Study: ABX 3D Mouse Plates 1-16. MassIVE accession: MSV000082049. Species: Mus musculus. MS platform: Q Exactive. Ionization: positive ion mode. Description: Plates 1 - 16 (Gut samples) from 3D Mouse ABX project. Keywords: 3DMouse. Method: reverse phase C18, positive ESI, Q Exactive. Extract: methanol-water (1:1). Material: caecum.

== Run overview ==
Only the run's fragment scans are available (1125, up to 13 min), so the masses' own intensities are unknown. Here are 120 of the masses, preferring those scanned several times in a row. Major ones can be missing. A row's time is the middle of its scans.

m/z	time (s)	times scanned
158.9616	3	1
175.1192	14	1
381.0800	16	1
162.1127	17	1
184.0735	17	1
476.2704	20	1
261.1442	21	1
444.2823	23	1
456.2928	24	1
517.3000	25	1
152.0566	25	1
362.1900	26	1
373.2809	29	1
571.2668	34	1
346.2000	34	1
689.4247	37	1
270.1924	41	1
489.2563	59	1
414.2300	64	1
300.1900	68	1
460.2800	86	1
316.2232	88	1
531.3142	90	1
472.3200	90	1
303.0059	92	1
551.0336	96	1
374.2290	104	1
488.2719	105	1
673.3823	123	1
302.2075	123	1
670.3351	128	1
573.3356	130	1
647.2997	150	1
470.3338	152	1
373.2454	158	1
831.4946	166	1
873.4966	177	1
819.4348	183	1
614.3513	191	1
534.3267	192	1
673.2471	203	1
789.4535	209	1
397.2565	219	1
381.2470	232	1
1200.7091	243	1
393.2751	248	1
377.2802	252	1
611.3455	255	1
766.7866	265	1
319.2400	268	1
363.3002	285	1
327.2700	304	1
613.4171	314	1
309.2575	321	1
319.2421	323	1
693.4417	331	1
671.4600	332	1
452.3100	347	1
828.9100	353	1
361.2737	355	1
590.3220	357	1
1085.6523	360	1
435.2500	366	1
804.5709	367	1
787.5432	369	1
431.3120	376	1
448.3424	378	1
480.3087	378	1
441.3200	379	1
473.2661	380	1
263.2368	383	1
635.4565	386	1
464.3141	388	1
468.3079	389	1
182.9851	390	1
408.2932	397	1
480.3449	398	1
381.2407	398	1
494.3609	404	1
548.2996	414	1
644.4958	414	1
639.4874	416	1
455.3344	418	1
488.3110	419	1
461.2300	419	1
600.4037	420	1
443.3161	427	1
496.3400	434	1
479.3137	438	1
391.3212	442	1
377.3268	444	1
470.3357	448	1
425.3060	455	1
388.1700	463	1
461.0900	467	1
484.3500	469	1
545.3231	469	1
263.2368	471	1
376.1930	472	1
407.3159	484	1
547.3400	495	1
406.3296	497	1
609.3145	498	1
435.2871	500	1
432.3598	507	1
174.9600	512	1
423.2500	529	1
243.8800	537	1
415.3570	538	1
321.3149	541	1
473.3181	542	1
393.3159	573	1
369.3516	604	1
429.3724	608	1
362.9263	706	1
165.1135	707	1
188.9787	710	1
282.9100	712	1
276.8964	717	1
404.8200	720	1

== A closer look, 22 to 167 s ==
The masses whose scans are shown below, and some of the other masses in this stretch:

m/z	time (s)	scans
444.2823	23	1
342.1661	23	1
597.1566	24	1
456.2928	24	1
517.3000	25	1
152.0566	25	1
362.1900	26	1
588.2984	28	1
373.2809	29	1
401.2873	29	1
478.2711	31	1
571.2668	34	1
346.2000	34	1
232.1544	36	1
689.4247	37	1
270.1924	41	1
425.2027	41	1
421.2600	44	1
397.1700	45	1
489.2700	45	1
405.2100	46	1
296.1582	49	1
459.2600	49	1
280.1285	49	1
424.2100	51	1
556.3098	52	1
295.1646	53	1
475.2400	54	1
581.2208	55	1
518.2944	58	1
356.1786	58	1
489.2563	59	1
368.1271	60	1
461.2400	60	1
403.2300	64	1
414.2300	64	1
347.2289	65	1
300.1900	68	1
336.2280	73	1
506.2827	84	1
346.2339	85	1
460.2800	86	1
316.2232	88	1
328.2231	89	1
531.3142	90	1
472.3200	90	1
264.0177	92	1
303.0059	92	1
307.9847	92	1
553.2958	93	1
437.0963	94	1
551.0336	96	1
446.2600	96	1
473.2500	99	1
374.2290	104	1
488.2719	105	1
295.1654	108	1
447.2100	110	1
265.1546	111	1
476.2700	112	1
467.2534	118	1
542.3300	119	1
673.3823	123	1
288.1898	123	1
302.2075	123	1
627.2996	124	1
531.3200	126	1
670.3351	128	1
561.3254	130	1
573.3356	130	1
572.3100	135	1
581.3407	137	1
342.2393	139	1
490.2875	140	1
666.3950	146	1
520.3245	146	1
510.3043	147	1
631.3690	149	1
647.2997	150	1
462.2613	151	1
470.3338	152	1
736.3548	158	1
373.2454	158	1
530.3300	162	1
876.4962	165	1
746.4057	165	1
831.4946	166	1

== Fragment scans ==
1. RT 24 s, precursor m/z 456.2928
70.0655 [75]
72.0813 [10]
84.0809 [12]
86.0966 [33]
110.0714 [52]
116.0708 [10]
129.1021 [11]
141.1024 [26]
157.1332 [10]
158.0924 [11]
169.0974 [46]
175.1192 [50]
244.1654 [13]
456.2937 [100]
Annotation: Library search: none. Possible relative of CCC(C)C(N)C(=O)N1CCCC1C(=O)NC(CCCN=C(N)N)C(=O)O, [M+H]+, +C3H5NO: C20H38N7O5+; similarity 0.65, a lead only. No formula scored well. Small ions: 169.0974 C8H13N2O2+, 158.0924 C6H12N3O2+, 141.1024 C7H13N2O+, 116.0708 C5H10NO2+, 110.0714 C5H8N3+, 86.0966 C5H12N+, 84.0809 C5H10N+, 72.0813 C4H10N+, 70.0655 C4H8N+. Commonly read as 110.0714 (histidine immonium), 86.0966 (leucine or isoleucine immonium), 84.0809 (lysine or pipecolate immonium), though other structures fit.

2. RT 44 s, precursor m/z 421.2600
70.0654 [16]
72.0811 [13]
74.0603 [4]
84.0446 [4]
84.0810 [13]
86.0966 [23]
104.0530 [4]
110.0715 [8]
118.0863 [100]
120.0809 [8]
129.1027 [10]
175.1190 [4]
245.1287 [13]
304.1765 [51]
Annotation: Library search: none. No formula scored well. Small ions: 129.1027 C6H13N2O+, 120.0809 C8H10N+, 118.0863 C5H12NO2+, 110.0715 C5H8N3+, 86.0966 C5H12N+, 84.0810 C5H10N+, 72.0811 C4H10N+, 70.0654 C4H8N+. Commonly read as 86.0966 (leucine or isoleucine immonium), 70.0654 (proline immonium), though other structures fit.

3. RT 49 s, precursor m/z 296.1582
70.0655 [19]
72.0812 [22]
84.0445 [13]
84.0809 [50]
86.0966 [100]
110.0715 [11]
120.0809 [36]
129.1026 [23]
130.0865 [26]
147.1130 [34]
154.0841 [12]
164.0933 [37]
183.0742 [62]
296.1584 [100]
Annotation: Ion C12H23N3NaO4+, likely [M+Na]+ of C12H23N3O4; structure open. This ion alone may not settle the call. Estimated probability 0.82.
Assigned peaks:
- 70.0655: C4H8N+
- 72.0812: C4H10N+
- 84.0445: C4H6NO+
- 84.0809: C5H10N+
- 86.0966: C5H12N+
- 110.0715: C5H8N3+
- 120.0809: C8H10N+
- 129.1026: C6H13N2O+
- 130.0865: C6H12NO2+
- 147.1130: C6H15N2O2+
- 154.0841: C6H13NNaO2+
- 183.0742: C6H12N2NaO3+
- 296.1584: C12H23N3NaO4+ (precursor)

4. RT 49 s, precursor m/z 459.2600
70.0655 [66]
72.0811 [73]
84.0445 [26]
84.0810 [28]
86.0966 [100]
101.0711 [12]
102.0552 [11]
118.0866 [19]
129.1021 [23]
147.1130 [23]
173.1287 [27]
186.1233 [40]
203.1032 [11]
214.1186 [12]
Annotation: Ion formula probably C24H35N4O5+. This spectrum alone may not be enough to confirm it. Estimated probability 0.66.
Possible structures for C24H34N4O5 [M+H]+ (probability):
- CC(C)C(N)C(=O)N1CCCC1C(=O)N1CCCC1C(=O)NC(Cc1ccccc1)C(=O)O (in silico) 0.14
- other 0.86
Assigned peaks:
- 70.0655: C4H8N+
- 72.0811: C4H10N+
- 84.0445: C4H6NO+
- 84.0810: C5H10N+
- 86.0966: C5H12N+
- 101.0711: C4H9N2O+
- 102.0552: C4H8NO2+
- 118.0866: C5H12NO2+
- 129.1021: C6H13N2O+
- 147.1130: C6H15N2O2+
- 173.1287: C8H17N2O2+
- 186.1233: C8H16N3O2+
- 203.1032: C8H15N2O4+
- 214.1186: C9H16N3O3+

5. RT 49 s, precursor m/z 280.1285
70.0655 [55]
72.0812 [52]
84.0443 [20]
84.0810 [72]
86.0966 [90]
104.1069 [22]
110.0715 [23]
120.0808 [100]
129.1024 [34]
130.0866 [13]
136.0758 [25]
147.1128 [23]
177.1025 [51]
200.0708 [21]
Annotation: Tentatively asparaginyl-phenylalanine, NC(=O)CC(N)C(=O)NC(Cc1ccccc1)C(=O)O or a related isomer (C13H17N3O4, [M+H]+). Estimated probability 0.69.
Assigned peaks:
- 70.0655: C4H8N+
- 72.0812: C4H10N+
- 84.0443: C4H6NO+
- 84.0810: C5H10N+
- 86.0966: C5H12N+
- 104.1069: C5H14NO+
- 110.0715: C5H8N3+
- 120.0808: C8H10N+
- 129.1024: C6H13N2O+
- 130.0866: C6H12NO2+
- 136.0758: C8H10NO+
- 177.1025: C10H13N2O+
- 200.0708: C12H10NO2+

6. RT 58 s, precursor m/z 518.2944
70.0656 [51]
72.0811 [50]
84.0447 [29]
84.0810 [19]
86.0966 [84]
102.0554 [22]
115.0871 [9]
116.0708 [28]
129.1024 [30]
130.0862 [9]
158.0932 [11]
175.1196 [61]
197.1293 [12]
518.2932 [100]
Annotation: Ion C21H40N7O8+, likely [M+H]+ of C21H39N7O8; structure open. A better scan would help confirm this. Estimated probability 0.89.
Possible structures for C21H39N7O8 [M+H]+ (probability):
- CC(C)CC(N)C(=O)NC(C(=O)NC(CCC(=O)O)C(=O)NC(CCCNC(=N)N)C(=O)O)C(C)O (in silico) 0.10
- other 0.90
Assigned peaks:
- 70.0656: C4H8N+
- 72.0811: C4H10N+
- 84.0447: C4H6NO+
- 84.0810: C5H10N+
- 86.0966: C5H12N+
- 102.0554: C4H8NO2+
- 115.0871: C5H11N2O+
- 116.0708: C5H10NO2+
- 129.1024: C6H13N2O+
- 130.0862: C6H12NO2+
- 158.0932: C6H12N3O2+
- 175.1196: C6H15N4O2+
- 197.1293: C10H17N2O2+
- 518.2932: C21H40N7O8+ (precursor)

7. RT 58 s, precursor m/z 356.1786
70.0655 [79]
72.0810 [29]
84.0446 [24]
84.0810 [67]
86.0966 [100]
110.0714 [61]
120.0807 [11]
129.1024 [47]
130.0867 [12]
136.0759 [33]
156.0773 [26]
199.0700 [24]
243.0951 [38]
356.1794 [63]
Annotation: Ion C14H27N3NaO6+, likely [M+Na]+ of C14H27N3O6; structure open. Estimated probability 0.80.
Assigned peaks:
- 70.0655: C4H8N+
- 72.0810: C4H10N+
- 84.0446: C4H6NO+
- 84.0810: C5H10N+
- 86.0966: C5H12N+
- 110.0714: C5H8N3+
- 120.0807: C8H10N+
- 129.1024: C6H13N2O+
- 130.0867: C6H12NO2+
- 136.0759: C8H10NO+
- 156.0773: C6H10N3O2+
- 199.0700: C6H12N2NaO4+
- 243.0951: C8H16N2NaO5+
- 356.1794: C14H27N3NaO6+ (precursor)

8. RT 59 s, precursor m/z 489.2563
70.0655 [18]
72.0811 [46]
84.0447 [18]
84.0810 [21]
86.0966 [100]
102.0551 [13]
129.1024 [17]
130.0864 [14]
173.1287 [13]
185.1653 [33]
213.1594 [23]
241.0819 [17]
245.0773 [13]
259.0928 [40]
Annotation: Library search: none. No formula scored well. Small ions: 173.1287 C8H17N2O2+, 130.0864 C6H12NO2+, 129.1024 C6H13N2O+, 102.0551 C4H8NO2+, 86.0966 C5H12N+, 84.0810 C5H10N+, 84.0447 C4H6NO+, 72.0811 C4H10N+, 70.0655 C4H8N+. Commonly read as 86.0966 (leucine or isoleucine immonium), 84.0810 (lysine or pipecolate immonium), 84.0447 (glutamate or glutamine fragment), though other structures fit.

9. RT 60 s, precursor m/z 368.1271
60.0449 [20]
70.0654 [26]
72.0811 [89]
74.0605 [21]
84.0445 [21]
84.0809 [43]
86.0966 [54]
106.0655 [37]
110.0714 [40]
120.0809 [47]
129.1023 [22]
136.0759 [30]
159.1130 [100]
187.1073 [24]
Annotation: Ion C16H22N3O5S+, likely [M+H]+ of C16H21N3O5S; structure open. A better scan would help confirm this. Estimated probability 0.86.
Possible structures for C16H21N3O5S [M+H]+ (probability):
- CC1(C)SC(C(NC(=O)C(N)c2ccccc2)C(=O)O)NC1C(=O)O 0.39
- other 0.61
Assigned peaks:
- 60.0449: C2H6NO+
- 70.0654: C4H8N+
- 72.0811: C4H10N+
- 74.0605: C3H8NO+
- 84.0445: C4H6NO+
- 84.0809: C5H10N+
- 86.0966: C5H12N+
- 106.0655: C7H8N+
- 110.0714: C5H8N3+
- 120.0809: C8H10N+
- 129.1023: C6H13N2O+
- 136.0759: C8H10NO+
- 159.1130: C7H15N2O2+
- 187.1073: C8H15N2O3+

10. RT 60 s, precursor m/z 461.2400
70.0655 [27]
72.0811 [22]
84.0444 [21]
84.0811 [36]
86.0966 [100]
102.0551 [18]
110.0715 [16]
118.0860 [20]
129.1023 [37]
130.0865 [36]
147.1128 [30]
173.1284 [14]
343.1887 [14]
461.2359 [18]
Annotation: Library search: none. Formula candidates: C23H33N4O6+, score 0.33. Small ions: 147.1128 C6H15N2O2+, 130.0865 C6H12NO2+, 129.1023 C6H13N2O+, 118.0860 C5H12NO2+, 110.0715 C5H8N3+, 102.0551 C4H8NO2+, 86.0966 C5H12N+, 84.0811 C5H10N+, 84.0444 C4H6NO+, 72.0811 C4H10N+, 70.0655 C4H8N+. Commonly read as 110.0715 (histidine immonium), 86.0966 (leucine or isoleucine immonium), 84.0811 (lysine or pipecolate immonium), though other structures fit.

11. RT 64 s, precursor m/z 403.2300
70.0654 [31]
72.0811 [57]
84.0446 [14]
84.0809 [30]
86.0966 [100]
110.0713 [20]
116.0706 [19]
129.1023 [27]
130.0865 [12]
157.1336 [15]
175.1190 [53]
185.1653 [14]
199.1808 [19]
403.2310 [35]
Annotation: Ion C16H31N6O6+, likely [M+H]+ of C16H30N6O6; structure open. Estimated probability 0.94.
Assigned peaks:
- 70.0654: C4H8N+
- 72.0811: C4H10N+
- 84.0446: C4H6NO+
- 84.0809: C5H10N+
- 86.0966: C5H12N+
- 110.0713: C5H8N3+
- 116.0706: C5H10NO2+
- 129.1023: C6H13N2O+
- 130.0865: C6H12NO2+
- 157.1336: C8H17N2O+
- 175.1190: C6H15N4O2+
- 185.1653: C10H21N2O+
- 199.1808: C11H23N2O+
- 403.2310: C16H31N6O6+ (precursor)

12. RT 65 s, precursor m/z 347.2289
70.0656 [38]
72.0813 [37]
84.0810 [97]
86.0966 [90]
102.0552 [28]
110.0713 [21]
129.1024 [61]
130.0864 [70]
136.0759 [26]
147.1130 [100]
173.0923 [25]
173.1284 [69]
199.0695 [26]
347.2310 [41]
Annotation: Ion C15H31N4O5+, likely [M+H]+ of C15H30N4O5; structure open. Estimated probability 1.00. Class: Polypeptides.
Possible structures for C15H30N4O5 [M+H]+ (probability):
- Leu-Ser-Lys, CC(C)CC(N)C(=O)NC(CO)C(=O)NC(CCCCN)C(=O)O 0.06
- isoleucylseryllysine, CCC(C)C(N)C(=O)NC(CO)C(=O)NC(CCCCN)C(=O)O 0.04
- other 0.90
Assigned peaks:
- 70.0656: C4H8N+
- 72.0813: C4H10N+
- 84.0810: C5H10N+
- 86.0966: C5H12N+
- 102.0552: C4H8NO2+
- 110.0713: C5H8N3+
- 129.1024: C6H13N2O+
- 130.0864: C6H12NO2+
- 136.0759: C8H10NO+
- 147.1130: C6H15N2O2+
- 173.0923: C7H13N2O3+
- 173.1284: C8H17N2O2+
- 347.2310: C15H31N4O5+ (precursor)

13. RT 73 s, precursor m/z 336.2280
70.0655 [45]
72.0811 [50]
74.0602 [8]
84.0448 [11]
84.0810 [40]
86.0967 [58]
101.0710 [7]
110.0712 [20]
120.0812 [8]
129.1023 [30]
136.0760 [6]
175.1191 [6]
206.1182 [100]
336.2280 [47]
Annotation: Ion C18H30N3O3+, likely [M+H]+ of C18H29N3O3; structure open. Estimated probability 0.75.
Possible structures for C18H29N3O3 [M+H]+ (probability):
- CC(=O)NCCCCNCCCNC(=O)CCc1ccc(O)cc1 (in silico) 0.15
- CC(=O)NCCCNCCCCNC(=O)CCc1ccc(O)cc1 (in silico) 0.03
- other 0.82
Assigned peaks:
- 70.0655: C4H8N+
- 72.0811: C4H10N+
- 74.0602: C3H8NO+
- 84.0448: C4H6NO+
- 84.0810: C5H10N+
- 86.0967: C5H12N+
- 101.0710: C4H9N2O+
- 110.0712: C5H8N3+
- 120.0812: C8H10N+
- 129.1023: C6H13N2O+
- 136.0760: C8H10NO+
- 206.1182: C12H16NO2+
- 336.2280: C18H30N3O3+ (precursor)

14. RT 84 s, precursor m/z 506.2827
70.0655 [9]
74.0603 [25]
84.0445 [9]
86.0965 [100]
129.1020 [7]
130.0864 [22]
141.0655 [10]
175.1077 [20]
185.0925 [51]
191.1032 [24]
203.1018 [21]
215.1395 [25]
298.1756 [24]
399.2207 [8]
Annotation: Ion formula probably C21H40N5O9+. Estimated probability 0.65.
Possible structures for C21H39N5O9 [M+H]+ (probability):
- CC(C)CC(NC(=O)C(NC(=O)C(N)C(C)O)C(C)O)C(=O)NC(C(=O)NC(C)C(=O)O)C(C)O (in silico) 0.11
- other 0.89
Assigned peaks:
- 70.0655: C4H8N+
- 74.0603: C3H8NO+
- 84.0445: C4H6NO+
- 86.0965: C5H12N+
- 129.1020: C6H13N2O+
- 130.0864: C6H12NO2+
- 141.0655: C6H9N2O2+
- 175.1077: C7H15N2O3+
- 185.0925: C8H13N2O3+
- 191.1032: C7H15N2O4+
- 215.1395: C10H19N2O3+
- 298.1756: C14H24N3O4+

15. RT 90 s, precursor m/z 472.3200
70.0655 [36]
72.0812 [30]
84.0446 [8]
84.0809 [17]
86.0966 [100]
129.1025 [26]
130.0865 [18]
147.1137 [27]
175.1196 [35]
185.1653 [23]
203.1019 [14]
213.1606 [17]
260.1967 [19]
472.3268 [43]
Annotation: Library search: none. No formula scored well. Small ions: 130.0865 C6H12NO2+, 129.1025 C6H13N2O+, 86.0966 C5H12N+, 84.0809 C5H10N+, 84.0446 C4H6NO+, 72.0812 C4H10N+, 70.0655 C4H8N+. Commonly read as 86.0966 (leucine or isoleucine immonium), 84.0809 (lysine or pipecolate immonium), 70.0655 (proline immonium), though other structures fit.

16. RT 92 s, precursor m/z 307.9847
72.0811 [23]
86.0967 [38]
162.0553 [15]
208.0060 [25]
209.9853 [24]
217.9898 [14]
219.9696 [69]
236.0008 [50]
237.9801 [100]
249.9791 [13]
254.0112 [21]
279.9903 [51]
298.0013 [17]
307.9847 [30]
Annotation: Likely iron adduct ion: FeC11H10NO6+. Estimated probability 0.86.

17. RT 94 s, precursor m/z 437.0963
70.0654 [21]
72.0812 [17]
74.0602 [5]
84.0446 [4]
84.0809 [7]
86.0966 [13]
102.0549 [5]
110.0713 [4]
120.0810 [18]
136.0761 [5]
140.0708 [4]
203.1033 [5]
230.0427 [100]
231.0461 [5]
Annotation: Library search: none. Formula candidates: C15H22N2O11P+, score 0.25. Small ions: 136.0761 C8H10NO+, 120.0810 C8H10N+, 86.0966 C5H12N+, 84.0809 C5H10N+, 74.0602 C3H8NO+, 72.0812 C4H10N+, 70.0654 C4H8N+. Commonly read as 120.0810 (phenylalanine immonium), 70.0654 (proline immonium), though other structures fit.

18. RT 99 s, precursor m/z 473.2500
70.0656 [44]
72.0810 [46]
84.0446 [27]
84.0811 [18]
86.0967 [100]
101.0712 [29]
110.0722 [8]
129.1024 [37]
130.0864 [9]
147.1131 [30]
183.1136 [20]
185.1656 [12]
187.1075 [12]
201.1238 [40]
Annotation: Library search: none. No formula scored well. Small ions: 147.1131 C6H15N2O2+, 130.0864 C6H12NO2+, 129.1024 C6H13N2O+, 101.0712 C4H9N2O+, 86.0967 C5H12N+, 84.0811 C5H10N+, 84.0446 C4H6NO+, 72.0810 C4H10N+, 70.0656 C4H8N+. Commonly read as 86.0967 (leucine or isoleucine immonium), 84.0811 (lysine or pipecolate immonium), 84.0446 (glutamate or glutamine fragment), though other structures fit.

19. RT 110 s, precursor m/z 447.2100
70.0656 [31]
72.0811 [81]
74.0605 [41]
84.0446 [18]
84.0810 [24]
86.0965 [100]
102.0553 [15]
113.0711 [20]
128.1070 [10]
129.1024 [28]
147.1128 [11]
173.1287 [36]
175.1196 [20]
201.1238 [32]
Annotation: Ion formula probably C18H31N4O9+. Estimated probability 0.58.
Assigned peaks:
- 70.0656: C4H8N+
- 72.0811: C4H10N+
- 74.0605: C3H8NO+
- 84.0446: C4H6NO+
- 84.0810: C5H10N+
- 86.0965: C5H12N+
- 102.0553: C4H8NO2+
- 113.0711: C5H9N2O+
- 128.1070: C7H14NO+
- 129.1024: C6H13N2O+
- 147.1128: C6H15N2O2+
- 173.1287: C8H17N2O2+
- 175.1196: C6H15N4O2+
- 201.1238: C9H17N2O3+

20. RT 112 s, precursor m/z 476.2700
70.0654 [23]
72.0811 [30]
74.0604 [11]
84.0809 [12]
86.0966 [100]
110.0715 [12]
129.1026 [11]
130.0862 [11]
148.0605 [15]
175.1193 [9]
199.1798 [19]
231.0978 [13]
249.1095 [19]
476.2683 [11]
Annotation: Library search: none. No formula scored well. Small ions: 129.1026 C6H13N2O+, 110.0715 C5H8N3+, 86.0966 C5H12N+, 84.0809 C5H10N+, 74.0604 C3H8NO+, 72.0811 C4H10N+, 70.0654 C4H8N+. Commonly read as 86.0966 (leucine or isoleucine immonium), 70.0654 (proline immonium), though other structures fit.

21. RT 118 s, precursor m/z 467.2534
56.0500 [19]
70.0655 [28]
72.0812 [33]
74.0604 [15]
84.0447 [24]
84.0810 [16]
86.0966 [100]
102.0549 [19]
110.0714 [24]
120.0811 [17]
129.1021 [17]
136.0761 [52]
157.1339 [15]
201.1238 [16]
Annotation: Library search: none. Formula candidates: C27H35N2O5+, score 0.26. Small ions: 157.1339 C8H17N2O+, 136.0761 C8H10NO+, 120.0811 C8H10N+, 110.0714 C5H8N3+, 102.0549 C4H8NO2+, 86.0966 C5H12N+, 84.0810 C5H10N+, 84.0447 C4H6NO+, 74.0604 C3H8NO+, 72.0812 C4H10N+, 70.0655 C4H8N+, 56.0500 C3H6N+. Commonly read as 136.0761 (tyrosine immonium), 120.0811 (phenylalanine immonium), 110.0714 (histidine immonium), though other structures fit.

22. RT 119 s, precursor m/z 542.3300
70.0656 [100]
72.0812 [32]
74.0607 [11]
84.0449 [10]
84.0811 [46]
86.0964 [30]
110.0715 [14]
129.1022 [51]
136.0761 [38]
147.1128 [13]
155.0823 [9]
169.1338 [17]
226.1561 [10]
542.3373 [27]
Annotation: Ion formula probably C24H44N7O7+. This ion alone may not settle the call. Estimated probability 0.87.
Assigned peaks:
- 70.0656: C4H8N+
- 72.0812: C4H10N+
- 74.0607: C3H8NO+
- 84.0449: C4H6NO+
- 84.0811: C5H10N+
- 86.0964: C5H12N+
- 110.0715: C5H8N3+
- 129.1022: C6H13N2O+
- 136.0761: C8H10NO+
- 147.1128: C6H15N2O2+
- 155.0823: C7H11N2O2+
- 169.1338: C9H17N2O+
- 226.1561: C11H20N3O2+

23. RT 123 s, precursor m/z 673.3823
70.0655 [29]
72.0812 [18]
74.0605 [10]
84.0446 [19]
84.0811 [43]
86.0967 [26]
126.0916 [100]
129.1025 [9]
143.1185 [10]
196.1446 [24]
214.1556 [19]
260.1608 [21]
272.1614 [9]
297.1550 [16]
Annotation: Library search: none. No formula scored well. Small ions: 143.1185 C7H15N2O+, 129.1025 C6H13N2O+, 126.0916 C7H12NO+, 86.0967 C5H12N+, 84.0811 C5H10N+, 84.0446 C4H6NO+, 74.0605 C3H8NO+, 72.0812 C4H10N+, 70.0655 C4H8N+. Commonly read as 86.0967 (leucine or isoleucine immonium), 84.0811 (lysine or pipecolate immonium), 84.0446 (glutamate or glutamine fragment), though other structures fit.

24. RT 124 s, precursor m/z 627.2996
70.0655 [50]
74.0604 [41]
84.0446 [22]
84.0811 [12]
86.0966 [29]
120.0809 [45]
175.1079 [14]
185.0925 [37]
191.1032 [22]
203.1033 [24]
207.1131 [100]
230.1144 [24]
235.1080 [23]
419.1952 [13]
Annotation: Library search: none. No formula scored well. Small ions: 120.0809 C8H10N+, 86.0966 C5H12N+, 84.0811 C5H10N+, 84.0446 C4H6NO+, 74.0604 C3H8NO+, 70.0655 C4H8N+. Commonly read as 120.0809 (phenylalanine immonium), 86.0966 (leucine or isoleucine immonium), 84.0446 (glutamate or glutamine fragment), though other structures fit.

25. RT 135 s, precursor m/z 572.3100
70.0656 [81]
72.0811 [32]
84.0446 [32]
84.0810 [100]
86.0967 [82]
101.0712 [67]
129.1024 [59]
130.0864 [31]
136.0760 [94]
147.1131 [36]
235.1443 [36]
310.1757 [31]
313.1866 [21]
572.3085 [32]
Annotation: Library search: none. No formula scored well. Small ions: 147.1131 C6H15N2O2+, 136.0760 C8H10NO+, 130.0864 C6H12NO2+, 129.1024 C6H13N2O+, 101.0712 C4H9N2O+, 86.0967 C5H12N+, 84.0810 C5H10N+, 84.0446 C4H6NO+, 72.0811 C4H10N+, 70.0656 C4H8N+. Commonly read as 136.0760 (tyrosine immonium), 86.0967 (leucine or isoleucine immonium), 84.0810 (lysine or pipecolate immonium), though other structures fit.

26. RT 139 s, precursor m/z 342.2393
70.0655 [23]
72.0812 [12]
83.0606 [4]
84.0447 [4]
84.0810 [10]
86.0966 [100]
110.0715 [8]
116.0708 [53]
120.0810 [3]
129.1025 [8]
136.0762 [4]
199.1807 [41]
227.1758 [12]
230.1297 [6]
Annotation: Tentatively Ile-Ile-Pro, CCC(C)C(N)C(=O)NC(C(=O)N1CCCC1C(=O)O)C(C)CC or a related isomer (C17H31N3O4, [M+H]+). Estimated probability 0.52.
Possible structures for C17H31N3O4 [M+H]+ (probability):
- Ile-Ile-Pro, CCC(C)C(N)C(=O)NC(C(=O)N1CCCC1C(=O)O)C(C)CC 0.25
- Ile-Leu-Pro, CCC(C)C(N)C(=O)NC(CC(C)C)C(=O)N1CCCC1C(=O)O 0.08
- Leu-Ile-Pro, CCC(C)C(NC(=O)C(N)CC(C)C)C(=O)N1CCCC1C(=O)O 0.05
- Leu-Leu-Pro, CC(C)CC(N)C(=O)NC(CC(C)C)C(=O)N1CCCC1C(=O)O 0.05
- other 0.57
Assigned peaks:
- 70.0655: C4H8N+
- 72.0812: C4H10N+
- 84.0447: C4H6NO+
- 84.0810: C5H10N+
- 86.0966: C5H12N+
- 110.0715: C5H8N3+
- 116.0708: C5H10NO2+
- 129.1025: C6H13N2O+
- 199.1807: C11H23N2O+
- 227.1758: C12H23N2O2+

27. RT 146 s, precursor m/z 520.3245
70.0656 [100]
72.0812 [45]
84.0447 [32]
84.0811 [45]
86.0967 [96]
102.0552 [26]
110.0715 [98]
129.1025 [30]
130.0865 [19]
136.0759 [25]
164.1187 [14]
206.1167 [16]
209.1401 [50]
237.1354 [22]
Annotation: Ion C25H42N7O5+, likely [M+H]+ of C25H41N7O5; structure open. Estimated probability 0.88.
Assigned peaks:
- 70.0656: C4H8N+
- 72.0812: C4H10N+
- 84.0447: C4H6NO+
- 84.0811: C5H10N+
- 86.0967: C5H12N+
- 102.0552: C4H8NO2+
- 110.0715: C5H8N3+
- 129.1025: C6H13N2O+
- 130.0865: C6H12NO2+
- 136.0759: C8H10NO+
- 164.1187: C9H14N3+
- 206.1167: C10H14N4O+•
- 209.1401: C10H17N4O+
- 237.1354: C11H17N4O2+

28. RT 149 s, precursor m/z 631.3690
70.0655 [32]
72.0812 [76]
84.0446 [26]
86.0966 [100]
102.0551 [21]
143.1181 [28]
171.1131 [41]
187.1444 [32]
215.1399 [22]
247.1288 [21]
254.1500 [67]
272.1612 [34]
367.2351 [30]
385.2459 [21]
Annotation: Ion formula probably C28H51N6O10+. Estimated probability 0.69.
Assigned peaks:
- 70.0655: C4H8N+
- 72.0812: C4H10N+
- 84.0446: C4H6NO+
- 86.0966: C5H12N+
- 102.0551: C4H8NO2+
- 143.1181: C7H15N2O+
- 171.1131: C8H15N2O2+
- 187.1444: C9H19N2O2+
- 215.1399: C10H19N2O3+
- 247.1288: C10H19N2O5+
- 254.1500: C12H20N3O3+
- 272.1612: C12H22N3O4+
- 367.2351: C18H31N4O4+
- 385.2459: C18H33N4O5+

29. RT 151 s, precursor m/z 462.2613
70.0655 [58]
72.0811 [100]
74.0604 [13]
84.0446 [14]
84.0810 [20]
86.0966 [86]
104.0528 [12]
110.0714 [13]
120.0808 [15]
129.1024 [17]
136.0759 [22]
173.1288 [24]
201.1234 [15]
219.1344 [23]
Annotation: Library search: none. No formula scored well. Small ions: 173.1288 C8H17N2O2+, 136.0759 C8H10NO+, 129.1024 C6H13N2O+, 120.0808 C8H10N+, 110.0714 C5H8N3+, 86.0966 C5H12N+, 84.0810 C5H10N+, 84.0446 C4H6NO+, 74.0604 C3H8NO+, 72.0811 C4H10N+, 70.0655 C4H8N+. Commonly read as 136.0759 (tyrosine immonium), 120.0808 (phenylalanine immonium), 86.0966 (leucine or isoleucine immonium), though other structures fit.

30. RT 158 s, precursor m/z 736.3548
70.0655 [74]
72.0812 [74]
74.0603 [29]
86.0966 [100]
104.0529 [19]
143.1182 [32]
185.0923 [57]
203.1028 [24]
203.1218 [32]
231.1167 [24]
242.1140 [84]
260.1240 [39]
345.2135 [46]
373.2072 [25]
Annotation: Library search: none. No formula scored well. Small ions: 143.1182 C7H15N2O+, 86.0966 C5H12N+, 74.0603 C3H8NO+, 72.0812 C4H10N+, 70.0655 C4H8N+. Commonly read as 86.0966 (leucine or isoleucine immonium), 70.0655 (proline immonium), though other structures fit.

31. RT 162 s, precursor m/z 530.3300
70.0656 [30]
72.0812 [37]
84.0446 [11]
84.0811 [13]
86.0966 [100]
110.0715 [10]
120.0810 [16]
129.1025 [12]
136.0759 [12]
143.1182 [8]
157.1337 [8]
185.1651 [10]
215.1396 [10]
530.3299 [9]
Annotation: Ion formula probably C23H44N7O7+. Estimated probability 0.66.
Assigned peaks:
- 70.0656: C4H8N+
- 72.0812: C4H10N+
- 84.0446: C4H6NO+
- 84.0811: C5H10N+
- 86.0966: C5H12N+
- 110.0715: C5H8N3+
- 120.0810: C8H10N+
- 129.1025: C6H13N2O+
- 136.0759: C8H10NO+
- 143.1182: C7H15N2O+
- 157.1337: C8H17N2O+
- 185.1651: C10H21N2O+
- 215.1396: C10H19N2O3+
- 530.3299: C23H44N7O7+ (precursor)

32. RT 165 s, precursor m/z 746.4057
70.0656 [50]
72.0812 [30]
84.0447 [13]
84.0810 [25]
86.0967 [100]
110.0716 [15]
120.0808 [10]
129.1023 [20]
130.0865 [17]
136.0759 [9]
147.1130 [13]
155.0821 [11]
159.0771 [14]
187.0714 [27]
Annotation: Ion formula probably C31H56N9O12+. Estimated probability 0.58.
Assigned peaks:
- 70.0656: C4H8N+
- 72.0812: C4H10N+
- 84.0447: C4H6NO+
- 84.0810: C5H10N+
- 86.0967: C5H12N+
- 110.0716: C5H8N3+
- 120.0808: C8H10N+
- 129.1023: C6H13N2O+
- 130.0865: C6H12NO2+
- 136.0759: C8H10NO+
- 147.1130: C6H15N2O2+
- 155.0821: C7H11N2O2+
- 159.0771: C6H11N2O3+
- 187.0714: C7H11N2O4+

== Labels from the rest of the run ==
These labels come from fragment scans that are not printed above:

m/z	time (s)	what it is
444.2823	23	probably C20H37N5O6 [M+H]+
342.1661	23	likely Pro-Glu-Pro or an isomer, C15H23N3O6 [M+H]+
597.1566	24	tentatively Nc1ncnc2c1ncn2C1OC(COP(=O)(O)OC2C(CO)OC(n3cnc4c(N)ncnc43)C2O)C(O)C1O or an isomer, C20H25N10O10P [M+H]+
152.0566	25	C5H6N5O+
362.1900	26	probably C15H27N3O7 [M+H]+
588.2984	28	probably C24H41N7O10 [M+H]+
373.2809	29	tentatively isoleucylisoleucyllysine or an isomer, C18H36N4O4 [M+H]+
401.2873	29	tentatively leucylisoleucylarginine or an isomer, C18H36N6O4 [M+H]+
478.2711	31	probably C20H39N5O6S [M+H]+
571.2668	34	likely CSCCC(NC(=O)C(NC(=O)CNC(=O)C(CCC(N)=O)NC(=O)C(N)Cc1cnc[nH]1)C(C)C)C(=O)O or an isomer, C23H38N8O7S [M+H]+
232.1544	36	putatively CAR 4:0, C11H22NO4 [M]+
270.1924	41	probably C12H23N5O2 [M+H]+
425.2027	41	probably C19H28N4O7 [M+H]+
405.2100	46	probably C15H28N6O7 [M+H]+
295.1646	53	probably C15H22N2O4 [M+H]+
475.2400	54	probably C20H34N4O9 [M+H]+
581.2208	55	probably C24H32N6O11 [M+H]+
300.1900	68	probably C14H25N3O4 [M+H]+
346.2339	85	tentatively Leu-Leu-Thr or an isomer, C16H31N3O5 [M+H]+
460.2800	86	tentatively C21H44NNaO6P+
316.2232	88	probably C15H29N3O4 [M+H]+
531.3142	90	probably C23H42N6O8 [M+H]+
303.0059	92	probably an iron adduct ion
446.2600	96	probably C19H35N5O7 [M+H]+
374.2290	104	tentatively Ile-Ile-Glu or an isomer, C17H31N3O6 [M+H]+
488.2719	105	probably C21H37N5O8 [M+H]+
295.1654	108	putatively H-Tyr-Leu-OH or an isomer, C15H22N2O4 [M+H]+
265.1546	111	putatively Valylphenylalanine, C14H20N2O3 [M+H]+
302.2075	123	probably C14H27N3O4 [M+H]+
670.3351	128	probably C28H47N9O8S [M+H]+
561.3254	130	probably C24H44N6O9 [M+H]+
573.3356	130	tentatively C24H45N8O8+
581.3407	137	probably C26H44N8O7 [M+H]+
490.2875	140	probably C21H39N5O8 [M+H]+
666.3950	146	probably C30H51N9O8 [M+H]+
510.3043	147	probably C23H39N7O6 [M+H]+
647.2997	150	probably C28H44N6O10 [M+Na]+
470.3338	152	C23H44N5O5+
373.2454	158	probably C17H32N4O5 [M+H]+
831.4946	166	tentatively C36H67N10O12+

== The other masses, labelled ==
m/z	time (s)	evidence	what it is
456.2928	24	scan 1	no label
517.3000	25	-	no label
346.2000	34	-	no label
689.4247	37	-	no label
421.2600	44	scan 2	no label
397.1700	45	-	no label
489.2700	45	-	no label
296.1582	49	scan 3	probably C12H23N3O4 [M+Na]+
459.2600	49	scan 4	tentatively C24H35N4O5+
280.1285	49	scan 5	tentatively asparaginyl-phenylalanine or an isomer, C13H17N3O4 [M+H]+
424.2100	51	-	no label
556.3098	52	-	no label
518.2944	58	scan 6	probably C21H39N7O8 [M+H]+
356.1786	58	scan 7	probably C14H27N3O6 [M+Na]+
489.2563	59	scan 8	no label
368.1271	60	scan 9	probably C16H21N3O5S [M+H]+
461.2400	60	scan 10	no label
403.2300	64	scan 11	probably C16H30N6O6 [M+H]+
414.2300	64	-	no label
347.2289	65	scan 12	probably C15H30N4O5 [M+H]+
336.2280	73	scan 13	probably C18H29N3O3 [M+H]+
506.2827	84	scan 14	tentatively C21H40N5O9+
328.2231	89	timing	probably [M+H-H2O]+ of the molecule that gives 346.2339 (tentatively Leu-Leu-Thr or an isomer)
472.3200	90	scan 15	no label
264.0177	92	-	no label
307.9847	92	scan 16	probably an iron adduct ion
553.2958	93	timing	probably [M+Na]+ of the molecule that gives 531.3142 (C23H42N6O8)
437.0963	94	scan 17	no label
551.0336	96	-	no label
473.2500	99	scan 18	no label
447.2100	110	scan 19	tentatively C18H31N4O9+
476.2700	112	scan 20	no label
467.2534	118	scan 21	no label
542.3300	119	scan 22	tentatively C24H44N7O7+
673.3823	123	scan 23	no label
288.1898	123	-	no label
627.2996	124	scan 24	no label
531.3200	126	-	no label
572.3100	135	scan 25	no label
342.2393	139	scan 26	tentatively Ile-Ile-Pro or an isomer, C17H31N3O4 [M+H]+
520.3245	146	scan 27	probably C25H41N7O5 [M+H]+
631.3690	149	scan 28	tentatively C28H51N6O10+
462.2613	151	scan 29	no label
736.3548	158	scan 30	no label
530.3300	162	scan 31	tentatively C23H44N7O7+
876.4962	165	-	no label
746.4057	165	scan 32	tentatively C31H56N9O12+

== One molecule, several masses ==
- At 85 s, 2 masses probably come from one molecule, tentatively Leu-Leu-Thr or an isomer (C16H31N3O5): 346.2339 [M+H]+ and 328.2231 [M+H-H2O]+.
- At 90 s, 2 masses probably come from one molecule, C23H42N6O8: 531.3142 [M+H]+ and 553.2958 [M+Na]+.